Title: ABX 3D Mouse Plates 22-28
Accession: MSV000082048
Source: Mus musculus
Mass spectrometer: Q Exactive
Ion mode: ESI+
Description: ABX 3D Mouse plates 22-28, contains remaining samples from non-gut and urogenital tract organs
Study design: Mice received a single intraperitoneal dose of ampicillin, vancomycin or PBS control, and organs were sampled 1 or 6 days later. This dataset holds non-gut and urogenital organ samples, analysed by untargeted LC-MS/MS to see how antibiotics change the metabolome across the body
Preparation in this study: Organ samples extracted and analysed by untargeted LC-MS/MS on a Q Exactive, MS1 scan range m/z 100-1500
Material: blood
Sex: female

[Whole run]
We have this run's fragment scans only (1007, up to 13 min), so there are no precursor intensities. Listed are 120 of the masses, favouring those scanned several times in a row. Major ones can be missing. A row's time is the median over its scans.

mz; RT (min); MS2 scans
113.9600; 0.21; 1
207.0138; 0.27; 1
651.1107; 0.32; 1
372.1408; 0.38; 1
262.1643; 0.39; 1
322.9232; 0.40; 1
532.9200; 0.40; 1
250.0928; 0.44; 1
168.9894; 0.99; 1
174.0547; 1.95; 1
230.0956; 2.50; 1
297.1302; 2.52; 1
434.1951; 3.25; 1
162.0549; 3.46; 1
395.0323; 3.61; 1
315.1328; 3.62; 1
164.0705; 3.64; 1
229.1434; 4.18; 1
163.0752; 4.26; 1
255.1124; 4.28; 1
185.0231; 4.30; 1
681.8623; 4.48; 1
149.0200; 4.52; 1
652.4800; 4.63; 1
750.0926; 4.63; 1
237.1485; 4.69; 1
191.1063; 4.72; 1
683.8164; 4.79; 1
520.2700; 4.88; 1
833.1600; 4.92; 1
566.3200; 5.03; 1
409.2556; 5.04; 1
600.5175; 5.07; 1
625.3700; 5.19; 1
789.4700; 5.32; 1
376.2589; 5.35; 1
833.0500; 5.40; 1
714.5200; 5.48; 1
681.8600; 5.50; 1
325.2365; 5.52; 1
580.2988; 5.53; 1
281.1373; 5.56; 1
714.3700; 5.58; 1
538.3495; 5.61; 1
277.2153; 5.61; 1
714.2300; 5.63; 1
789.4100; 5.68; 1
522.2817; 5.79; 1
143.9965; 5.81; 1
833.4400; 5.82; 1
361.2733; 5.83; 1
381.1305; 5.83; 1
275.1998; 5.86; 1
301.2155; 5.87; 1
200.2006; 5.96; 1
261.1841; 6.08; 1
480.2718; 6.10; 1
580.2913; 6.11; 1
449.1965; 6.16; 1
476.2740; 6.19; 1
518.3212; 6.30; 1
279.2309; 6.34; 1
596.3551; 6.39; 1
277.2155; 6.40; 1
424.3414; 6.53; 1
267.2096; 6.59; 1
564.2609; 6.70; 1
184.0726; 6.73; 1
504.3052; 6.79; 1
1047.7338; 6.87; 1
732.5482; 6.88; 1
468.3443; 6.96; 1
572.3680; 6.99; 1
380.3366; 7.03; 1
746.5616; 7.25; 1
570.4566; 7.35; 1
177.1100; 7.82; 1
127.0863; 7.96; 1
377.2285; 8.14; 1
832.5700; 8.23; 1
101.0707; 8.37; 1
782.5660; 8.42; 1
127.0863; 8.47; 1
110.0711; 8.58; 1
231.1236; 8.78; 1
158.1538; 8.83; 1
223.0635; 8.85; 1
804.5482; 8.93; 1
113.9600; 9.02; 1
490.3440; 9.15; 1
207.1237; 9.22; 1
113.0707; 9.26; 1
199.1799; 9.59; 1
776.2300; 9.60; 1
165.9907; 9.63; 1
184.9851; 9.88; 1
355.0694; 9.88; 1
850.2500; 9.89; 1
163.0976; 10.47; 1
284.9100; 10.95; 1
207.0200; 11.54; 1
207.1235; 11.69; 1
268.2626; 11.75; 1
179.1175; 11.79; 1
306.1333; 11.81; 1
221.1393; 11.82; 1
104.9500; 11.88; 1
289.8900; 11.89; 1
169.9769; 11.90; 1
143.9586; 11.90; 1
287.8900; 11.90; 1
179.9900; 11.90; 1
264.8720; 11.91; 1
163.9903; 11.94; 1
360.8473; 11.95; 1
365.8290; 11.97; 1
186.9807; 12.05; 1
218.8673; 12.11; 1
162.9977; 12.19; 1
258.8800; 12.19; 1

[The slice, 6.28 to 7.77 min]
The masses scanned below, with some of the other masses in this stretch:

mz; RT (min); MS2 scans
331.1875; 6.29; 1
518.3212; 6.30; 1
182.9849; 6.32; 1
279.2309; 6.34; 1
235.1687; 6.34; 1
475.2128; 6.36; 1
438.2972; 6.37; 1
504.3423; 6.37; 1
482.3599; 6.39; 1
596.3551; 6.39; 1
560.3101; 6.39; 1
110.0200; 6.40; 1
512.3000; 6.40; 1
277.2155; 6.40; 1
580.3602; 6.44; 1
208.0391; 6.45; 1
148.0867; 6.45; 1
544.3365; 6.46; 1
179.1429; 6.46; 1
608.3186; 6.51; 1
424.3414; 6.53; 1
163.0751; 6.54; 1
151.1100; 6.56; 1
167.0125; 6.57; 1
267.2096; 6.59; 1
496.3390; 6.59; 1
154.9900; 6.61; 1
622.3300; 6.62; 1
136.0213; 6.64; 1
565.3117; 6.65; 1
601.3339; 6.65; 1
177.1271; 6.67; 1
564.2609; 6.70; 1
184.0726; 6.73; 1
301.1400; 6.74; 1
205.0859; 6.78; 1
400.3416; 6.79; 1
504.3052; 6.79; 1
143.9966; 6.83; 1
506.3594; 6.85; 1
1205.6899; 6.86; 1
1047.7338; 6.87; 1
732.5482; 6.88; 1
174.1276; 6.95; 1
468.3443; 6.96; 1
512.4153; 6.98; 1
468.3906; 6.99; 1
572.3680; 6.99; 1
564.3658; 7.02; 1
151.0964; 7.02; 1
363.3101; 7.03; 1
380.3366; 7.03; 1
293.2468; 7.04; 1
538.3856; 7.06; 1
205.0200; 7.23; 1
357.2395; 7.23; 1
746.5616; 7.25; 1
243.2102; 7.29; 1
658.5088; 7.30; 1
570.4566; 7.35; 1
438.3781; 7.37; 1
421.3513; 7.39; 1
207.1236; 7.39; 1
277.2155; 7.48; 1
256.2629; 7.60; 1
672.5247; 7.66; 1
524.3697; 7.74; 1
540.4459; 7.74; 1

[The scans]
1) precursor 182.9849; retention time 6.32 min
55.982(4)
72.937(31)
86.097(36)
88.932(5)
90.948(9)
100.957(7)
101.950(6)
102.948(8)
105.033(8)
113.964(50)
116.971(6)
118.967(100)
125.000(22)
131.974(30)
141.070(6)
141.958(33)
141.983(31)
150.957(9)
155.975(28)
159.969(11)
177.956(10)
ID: Reads as inorganic or metal-containing ion. Estimated probability 0.80.

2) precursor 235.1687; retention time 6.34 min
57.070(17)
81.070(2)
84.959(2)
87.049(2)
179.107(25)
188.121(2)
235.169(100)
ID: Likely 3,5-Ditert-butyl-4-hydroxybenzaldehyde, CC(C)(C)c1cc(C=O)cc(C(C)(C)C)c1O (C15H22O2, [M+H]+). Estimated probability 0.87.
Fragment ions:
235.169 C15H23O2+ (precursor)
179.107 C11H15O2+ from *c1cc(C=O)cc(C(C)(C)C)c1O
81.070 C6H9+ (C9H14O2 lost)
57.070 C4H9+ from *C(C)(C)C
Possible structures for C15H22O2 [M+H]+ (probability):
3,5-Ditert-butyl-4-hydroxybenzaldehyde, CC(C)(C)c1cc(C=O)cc(C(C)(C)C)c1O: 87%
3,5-Di-tert-butylsalicylaldehyde, CC(C)(C)c1cc(C=O)c(O)c(C(C)(C)C)c1: 6%
other: 7%

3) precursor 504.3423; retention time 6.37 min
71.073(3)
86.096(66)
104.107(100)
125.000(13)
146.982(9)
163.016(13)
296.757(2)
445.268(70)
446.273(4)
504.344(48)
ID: A weak lead: LPC O-16:0, C24H52NO6P, [M+Na]+. Estimated probability 0.63.
Fragment ions:
504.344 C24H52NNaO6P+ (precursor)
445.268 C21H43NaO6P+ (C3H9N lost)
146.982 C2H5NaO4P+
104.107 C5H14NO+
86.096 C5H12N+

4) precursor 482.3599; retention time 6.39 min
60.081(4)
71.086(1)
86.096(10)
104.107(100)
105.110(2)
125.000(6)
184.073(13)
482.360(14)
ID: Elutes with scan 3, and together they fit one molecule, C24H52NO6P, as [M+Na]+ there and [M+H]+ here. C24H52NO6P, seen as [M+H]+: LPC O-16:0. The spectrum gives chain length, not branching or attachment site.
Fragment ions:
482.360 C24H53NO6P+ (precursor)
184.073 C5H15NO4P+
125.000 C2H6O4P+
104.107 C5H14NO+
86.096 C5H12N+
60.081 C3H10N+

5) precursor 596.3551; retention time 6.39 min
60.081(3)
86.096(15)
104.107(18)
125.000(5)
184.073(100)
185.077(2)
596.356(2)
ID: Likely the lipid PC 20:1;O2 (C28H54NO10P, [M+H]+). Estimated probability 0.81.
Fragment ions:
596.356 C28H55NO10P+ (precursor)
184.073 C5H15NO4P+
125.000 C2H6O4P+
104.107 C5H14NO+
86.096 C5H12N+

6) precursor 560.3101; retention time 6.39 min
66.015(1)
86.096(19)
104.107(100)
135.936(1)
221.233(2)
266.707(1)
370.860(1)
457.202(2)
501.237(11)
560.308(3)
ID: Likely the lipid LPC 18:1 (C26H52NO7P, [M+K]+). Estimated probability 0.89.
Fragment ions:
560.308 C26H52KNO7P+ (precursor)
501.237 C23H43KO7P+ (C3H9N lost)
104.107 C5H14NO+
86.096 C5H12N+

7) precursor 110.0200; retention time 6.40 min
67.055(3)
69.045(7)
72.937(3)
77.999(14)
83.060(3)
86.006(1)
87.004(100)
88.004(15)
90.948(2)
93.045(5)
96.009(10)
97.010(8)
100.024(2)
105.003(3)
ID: Reads as inorganic or metal-containing ion. This scan alone may not settle the call. Estimated probability 0.89.

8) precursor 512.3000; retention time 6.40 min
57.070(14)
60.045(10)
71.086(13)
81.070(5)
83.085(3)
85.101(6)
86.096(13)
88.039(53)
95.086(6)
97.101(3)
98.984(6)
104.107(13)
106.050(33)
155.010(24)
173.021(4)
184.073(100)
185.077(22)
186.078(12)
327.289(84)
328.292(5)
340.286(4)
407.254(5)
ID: A weak lead: LPS 17:0, C23H46NO9P, [M+H]+. Estimated probability 0.56.
Fragment ions:
327.289 C20H39O3+ (C3H8NO6P lost)
184.073 C5H15NO4P+
173.021 C3H10O6P+
155.010 C3H8O5P+
106.050 C3H8NO3+
104.107 C5H14NO+
98.984 H4O4P+
95.086 C7H11+
88.039 C3H6NO2+
86.096 C5H12N+
85.101 C6H13+
81.070 C6H9+
71.086 C5H11+
60.045 C2H6NO+
57.070 C4H9+

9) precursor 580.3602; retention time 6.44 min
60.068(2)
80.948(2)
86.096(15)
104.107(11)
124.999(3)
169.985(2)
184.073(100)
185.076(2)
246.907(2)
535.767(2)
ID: Likely formula C28H54NO9P ([M+H]+, ion C28H55NO9P+). Estimated probability 0.92. Class: Glycerophospholipids.
Fragment ions:
184.073 C5H15NO4P+
104.107 C5H14NO+
86.096 C5H12N+

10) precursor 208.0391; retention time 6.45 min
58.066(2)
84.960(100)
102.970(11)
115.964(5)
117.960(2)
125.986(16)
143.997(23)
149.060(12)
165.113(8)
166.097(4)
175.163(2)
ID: Reads as inorganic or metal-containing ion. Estimated probability 0.80.

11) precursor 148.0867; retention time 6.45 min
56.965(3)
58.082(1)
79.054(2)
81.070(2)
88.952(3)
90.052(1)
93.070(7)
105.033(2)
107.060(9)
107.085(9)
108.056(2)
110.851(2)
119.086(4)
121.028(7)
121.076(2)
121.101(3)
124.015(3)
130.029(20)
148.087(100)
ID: Ion formula probably C8H10N3+.

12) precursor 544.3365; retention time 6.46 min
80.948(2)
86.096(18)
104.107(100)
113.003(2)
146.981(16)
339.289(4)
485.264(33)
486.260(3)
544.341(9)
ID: Comes out with scan 6, and together they fit one molecule, C26H52NO7P, as [M+K]+ there and [M+Na]+ here. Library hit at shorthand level: LPC 18:1 | C26H52NO7P | [M+Na]+. Compound class: lysophosphatidylcholine.
Fragment ions:
544.341 C26H52NNaO7P+ (precursor)
485.264 C23H43NaO7P+ (C3H9N lost)
339.289 C21H39O3+
146.981 C2H5NaO4P+
104.107 C5H14NO+
86.096 C5H12N+

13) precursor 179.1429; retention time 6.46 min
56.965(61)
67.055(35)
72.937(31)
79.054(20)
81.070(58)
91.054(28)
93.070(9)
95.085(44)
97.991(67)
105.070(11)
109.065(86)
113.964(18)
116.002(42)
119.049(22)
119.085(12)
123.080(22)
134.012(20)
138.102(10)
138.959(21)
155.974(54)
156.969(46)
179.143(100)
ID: Ion formula C12H19O+; adduct and structure open.

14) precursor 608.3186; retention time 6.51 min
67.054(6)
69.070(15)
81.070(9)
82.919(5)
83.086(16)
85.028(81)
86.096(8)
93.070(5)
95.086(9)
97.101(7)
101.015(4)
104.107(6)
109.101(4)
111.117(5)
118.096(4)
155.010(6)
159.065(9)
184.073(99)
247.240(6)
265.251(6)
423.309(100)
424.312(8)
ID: A weak lead: PS 22:2;O, C28H50NO11P, [M+H]+. Estimated probability 0.59.
Fragment ions:
423.309 C25H43O5+ (C3H8NO6P lost)
184.073 C5H15NO4P+
159.065 C7H11O4+
155.010 C3H8O5P+
111.117 C8H15+
104.107 C5H14NO+
97.101 C7H13+
95.086 C7H11+
93.070 C7H9+
86.096 C5H12N+
85.028 C4H5O2+
83.086 C6H11+
81.070 C6H9+
69.070 C5H9+
67.054 C5H7+

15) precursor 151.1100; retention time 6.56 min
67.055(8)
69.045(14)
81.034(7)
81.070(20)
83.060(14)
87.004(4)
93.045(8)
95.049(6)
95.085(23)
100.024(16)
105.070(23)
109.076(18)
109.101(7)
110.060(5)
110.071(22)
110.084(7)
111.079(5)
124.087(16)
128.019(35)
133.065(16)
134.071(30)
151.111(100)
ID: Fragments with one fitting formula: 124.087 C6H10N3+, 110.071 C5H8N3+, 109.101 C8H13+, 109.076 C6H9N2+, 105.070 C8H9+, 95.085 C7H11+, 95.049 C6H7O+, 93.045 C5H5N2+, 83.060 C4H7N2+, 81.070 C6H9+, 81.034 C5H5O+. No formula scored well. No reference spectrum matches.

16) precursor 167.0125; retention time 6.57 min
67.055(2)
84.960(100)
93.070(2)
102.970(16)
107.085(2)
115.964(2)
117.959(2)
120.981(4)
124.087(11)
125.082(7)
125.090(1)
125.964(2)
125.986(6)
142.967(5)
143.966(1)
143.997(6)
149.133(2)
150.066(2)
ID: Reads as inorganic or metal-containing ion. Estimated probability 0.80.

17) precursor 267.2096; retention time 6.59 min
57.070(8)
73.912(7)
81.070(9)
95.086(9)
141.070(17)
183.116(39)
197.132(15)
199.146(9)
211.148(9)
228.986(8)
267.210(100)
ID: Ion formula C20H27+; adduct and structure open. This scan alone may not settle the call. Estimated probability 0.91.
Fragment ions:
267.210 C20H27+ (precursor)
211.148 C16H19+ (C4H8 lost)
197.132 C15H17+ (C5H10 lost)
183.116 C14H15+ (C6H12 lost)
141.070 C11H9+ (C9H18 lost)
95.086 C7H11+ (C13H16 lost)
81.070 C6H9+ (C14H18 lost)
57.070 C4H9+

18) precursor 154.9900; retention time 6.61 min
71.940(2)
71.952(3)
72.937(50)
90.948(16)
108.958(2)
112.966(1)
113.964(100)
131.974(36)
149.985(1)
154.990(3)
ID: Reads as inorganic or metal-containing ion. Estimated probability 0.80.

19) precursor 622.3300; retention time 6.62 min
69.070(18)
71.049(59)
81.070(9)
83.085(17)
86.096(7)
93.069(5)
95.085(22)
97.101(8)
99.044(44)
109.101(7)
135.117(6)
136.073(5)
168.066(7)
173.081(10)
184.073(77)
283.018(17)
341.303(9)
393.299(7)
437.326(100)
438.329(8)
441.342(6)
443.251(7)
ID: Fragments with one fitting formula: 173.081 C8H13O4+, 135.117 C10H15+, 109.101 C8H13+, 99.044 C5H7O2+, 97.101 C7H13+, 95.085 C7H11+, 93.069 C7H9+, 86.096 C5H12N+, 83.085 C6H11+, 81.070 C6H9+, 71.049 C4H7O+, 69.070 C5H9+. No formula scored well. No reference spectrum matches.

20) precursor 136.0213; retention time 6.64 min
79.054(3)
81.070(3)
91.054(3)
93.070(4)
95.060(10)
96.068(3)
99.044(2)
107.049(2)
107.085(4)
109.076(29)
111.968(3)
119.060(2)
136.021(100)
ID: Reads as inorganic or metal-containing ion. This scan alone may not settle the call. Estimated probability 0.78.

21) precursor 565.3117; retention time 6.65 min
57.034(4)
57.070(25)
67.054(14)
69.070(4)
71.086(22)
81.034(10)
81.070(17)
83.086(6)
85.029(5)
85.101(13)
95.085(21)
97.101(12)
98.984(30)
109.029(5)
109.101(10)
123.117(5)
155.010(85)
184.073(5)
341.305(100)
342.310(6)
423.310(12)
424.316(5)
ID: Likely the lipid LPI 18:0 (C27H53O12P, [M+H-2H2O]+). Estimated probability 0.73.
Fragment ions:
423.310 C25H43O5+ (C2H7O5P lost)
341.305 C21H41O3+
155.010 C3H8O5P+
123.117 C9H15+
109.101 C8H13+
109.029 C6H5O2+
98.984 H4O4P+
97.101 C7H13+
95.085 C7H11+
85.101 C6H13+
85.029 C4H5O2+
83.086 C6H11+
81.070 C6H9+
81.034 C5H5O+
71.086 C5H11+
69.070 C5H9+
67.054 C5H7+
57.070 C4H9+
57.034 C3H5O+

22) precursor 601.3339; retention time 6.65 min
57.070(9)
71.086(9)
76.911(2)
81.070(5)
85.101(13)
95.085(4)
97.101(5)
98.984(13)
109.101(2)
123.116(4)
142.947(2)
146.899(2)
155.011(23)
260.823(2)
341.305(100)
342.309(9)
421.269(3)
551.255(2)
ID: Elutes with scan 21, and the two masses fit one molecule, C27H53O12P, as [M+H-2H2O]+ there and [M+H]+ here. Likely the lipid LPI 18:0 (C27H53O12P, [M+H]+). Estimated probability 0.72.
Fragment ions:
341.305 C21H41O3+
155.011 C3H8O5P+
98.984 H4O4P+
97.101 C7H13+
85.101 C6H13+
81.070 C6H9+
71.086 C5H11+
57.070 C4H9+

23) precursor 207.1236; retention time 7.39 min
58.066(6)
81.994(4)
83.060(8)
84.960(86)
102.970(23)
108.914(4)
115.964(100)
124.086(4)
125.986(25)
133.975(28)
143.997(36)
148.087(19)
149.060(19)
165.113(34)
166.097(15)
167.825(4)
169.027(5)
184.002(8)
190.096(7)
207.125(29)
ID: Ion formula probably C10H15N4O+. Another ion of the same compound would help confirm this. Much of the strong signal is not assigned to this ion.

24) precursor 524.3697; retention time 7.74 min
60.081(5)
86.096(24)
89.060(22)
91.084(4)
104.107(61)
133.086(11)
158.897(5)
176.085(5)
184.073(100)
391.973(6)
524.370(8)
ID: Level 3: LPC 18:0 | C26H54NO7P | [M+H]+.
Fragment ions:
524.370 C26H55NO7P+ (precursor)
184.073 C5H15NO4P+
104.107 C5H14NO+
86.096 C5H12N+
60.081 C3H10N+

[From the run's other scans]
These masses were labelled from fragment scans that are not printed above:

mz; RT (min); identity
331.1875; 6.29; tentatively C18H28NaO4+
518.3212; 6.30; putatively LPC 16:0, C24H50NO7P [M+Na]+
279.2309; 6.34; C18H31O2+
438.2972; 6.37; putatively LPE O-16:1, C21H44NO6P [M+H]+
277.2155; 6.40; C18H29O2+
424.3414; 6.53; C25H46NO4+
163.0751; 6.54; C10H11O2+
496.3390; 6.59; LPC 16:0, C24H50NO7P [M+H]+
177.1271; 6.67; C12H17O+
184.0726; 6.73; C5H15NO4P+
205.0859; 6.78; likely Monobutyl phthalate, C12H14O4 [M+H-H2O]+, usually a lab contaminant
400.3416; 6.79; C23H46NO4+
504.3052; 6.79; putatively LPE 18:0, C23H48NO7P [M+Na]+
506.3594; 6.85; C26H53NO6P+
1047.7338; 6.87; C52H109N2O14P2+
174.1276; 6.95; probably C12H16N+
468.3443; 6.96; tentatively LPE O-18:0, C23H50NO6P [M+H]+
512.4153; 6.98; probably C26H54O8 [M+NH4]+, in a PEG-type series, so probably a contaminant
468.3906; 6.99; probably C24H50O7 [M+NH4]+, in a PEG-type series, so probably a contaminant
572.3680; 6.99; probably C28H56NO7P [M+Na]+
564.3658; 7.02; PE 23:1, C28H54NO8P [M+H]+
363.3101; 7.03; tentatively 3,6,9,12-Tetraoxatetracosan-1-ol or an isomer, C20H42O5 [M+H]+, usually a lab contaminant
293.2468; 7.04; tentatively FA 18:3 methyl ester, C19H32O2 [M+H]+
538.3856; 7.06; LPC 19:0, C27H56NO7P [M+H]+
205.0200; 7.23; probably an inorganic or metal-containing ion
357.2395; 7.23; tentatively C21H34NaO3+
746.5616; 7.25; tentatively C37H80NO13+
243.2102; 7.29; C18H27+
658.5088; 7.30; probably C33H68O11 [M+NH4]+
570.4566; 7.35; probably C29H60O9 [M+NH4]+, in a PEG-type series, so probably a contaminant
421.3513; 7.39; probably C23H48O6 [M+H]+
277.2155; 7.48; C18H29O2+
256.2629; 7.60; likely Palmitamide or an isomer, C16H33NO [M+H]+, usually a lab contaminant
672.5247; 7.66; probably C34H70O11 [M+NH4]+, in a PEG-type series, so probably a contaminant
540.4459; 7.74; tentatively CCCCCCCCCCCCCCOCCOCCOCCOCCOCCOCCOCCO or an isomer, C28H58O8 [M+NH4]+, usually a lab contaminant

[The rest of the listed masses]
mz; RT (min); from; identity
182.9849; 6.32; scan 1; probably an inorganic or metal-containing ion
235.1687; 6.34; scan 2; likely 3,5-Ditert-butyl-4-hydroxybenzaldehyde, C15H22O2 [M+H]+, usually a lab contaminant
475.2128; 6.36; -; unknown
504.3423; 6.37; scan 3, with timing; probably [M+Na]+ of the molecule that gives 482.3599 (putatively LPC O-16:0)
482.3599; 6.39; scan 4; putatively LPC O-16:0, C24H52NO6P [M+H]+
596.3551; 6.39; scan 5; likely PC 20:1;O2, C28H54NO10P [M+H]+
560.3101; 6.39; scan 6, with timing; probably [M+K]+ of the molecule that gives 544.3365 (putatively LPC 18:1)
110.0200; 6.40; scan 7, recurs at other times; probably an inorganic or metal-containing ion (perhaps background, or a peak's tail)
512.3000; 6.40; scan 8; tentatively LPS 17:0, C23H46NO9P [M+H]+
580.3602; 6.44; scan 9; probably C28H54NO9P [M+H]+
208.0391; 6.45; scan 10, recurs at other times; probably an inorganic or metal-containing ion (perhaps background, or a peak's tail)
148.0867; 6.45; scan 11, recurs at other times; tentatively C8H10N3+ (perhaps background, or a peak's tail)
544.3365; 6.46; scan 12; putatively LPC 18:1, C26H52NO7P [M+Na]+
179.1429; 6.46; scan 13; probably C12H19O+
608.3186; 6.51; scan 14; tentatively PS 22:2;O, C28H50NO11P [M+H]+
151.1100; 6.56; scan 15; unknown
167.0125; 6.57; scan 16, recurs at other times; probably an inorganic or metal-containing ion (perhaps background, or a peak's tail)
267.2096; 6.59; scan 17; probably C20H27+
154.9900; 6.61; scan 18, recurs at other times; probably an inorganic or metal-containing ion (perhaps background, or a peak's tail)
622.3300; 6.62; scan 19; unknown
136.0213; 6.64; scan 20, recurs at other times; probably an inorganic or metal-containing ion (perhaps background, or a peak's tail)
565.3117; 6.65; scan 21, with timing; probably [M+H-2H2O]+ of the molecule that gives 601.3339 (likely LPI 18:0)
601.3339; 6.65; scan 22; likely LPI 18:0, C27H53O12P [M+H]+
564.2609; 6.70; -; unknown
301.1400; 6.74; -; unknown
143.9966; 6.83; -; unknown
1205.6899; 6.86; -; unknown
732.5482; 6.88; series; likely a PEG-type polymer or detergent, one of a series 44.026 Da apart in neutral mass
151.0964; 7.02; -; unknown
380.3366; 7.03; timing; probably [M+NH4]+ of the molecule that gives 363.3101 (tentatively 3,6,9,12-Tetraoxatetracosan-1-ol or an isomer), usually a lab contaminant
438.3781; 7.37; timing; probably [M+NH4]+ of the molecule that gives 421.3513 (C23H48O6)
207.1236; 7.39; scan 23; tentatively C10H15N4O+ (the spectrum may be mixed)
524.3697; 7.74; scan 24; LPC 18:0, C26H54NO7P [M+H]+

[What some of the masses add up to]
- At 6.39 min, 2 masses probably come from one molecule, putatively LPC O-16:0 (C24H52NO6P): 482.3599 [M+H]+ and 504.3423 [M+Na]+.
- At 6.46 min, 2 masses probably come from one molecule, putatively LPC 18:1 (C26H52NO7P): 544.3365 [M+Na]+ and 560.3101 [M+K]+.
- At 6.65 min, 2 masses probably come from one molecule, likely LPI 18:0 (C27H53O12P): 601.3339 [M+H]+ and 565.3117 [M+H-2H2O]+.
- At 7.03 min, 2 masses probably come from one molecule, tentatively 3,6,9,12-Tetraoxatetracosan-1-ol or an isomer (C20H42O5), usually a lab contaminant: 363.3101 [M+H]+ and 380.3366 [M+NH4]+.
- At 7.39 min, 2 masses probably come from one molecule, C23H48O6: 421.3513 [M+H]+ and 438.3781 [M+NH4]+.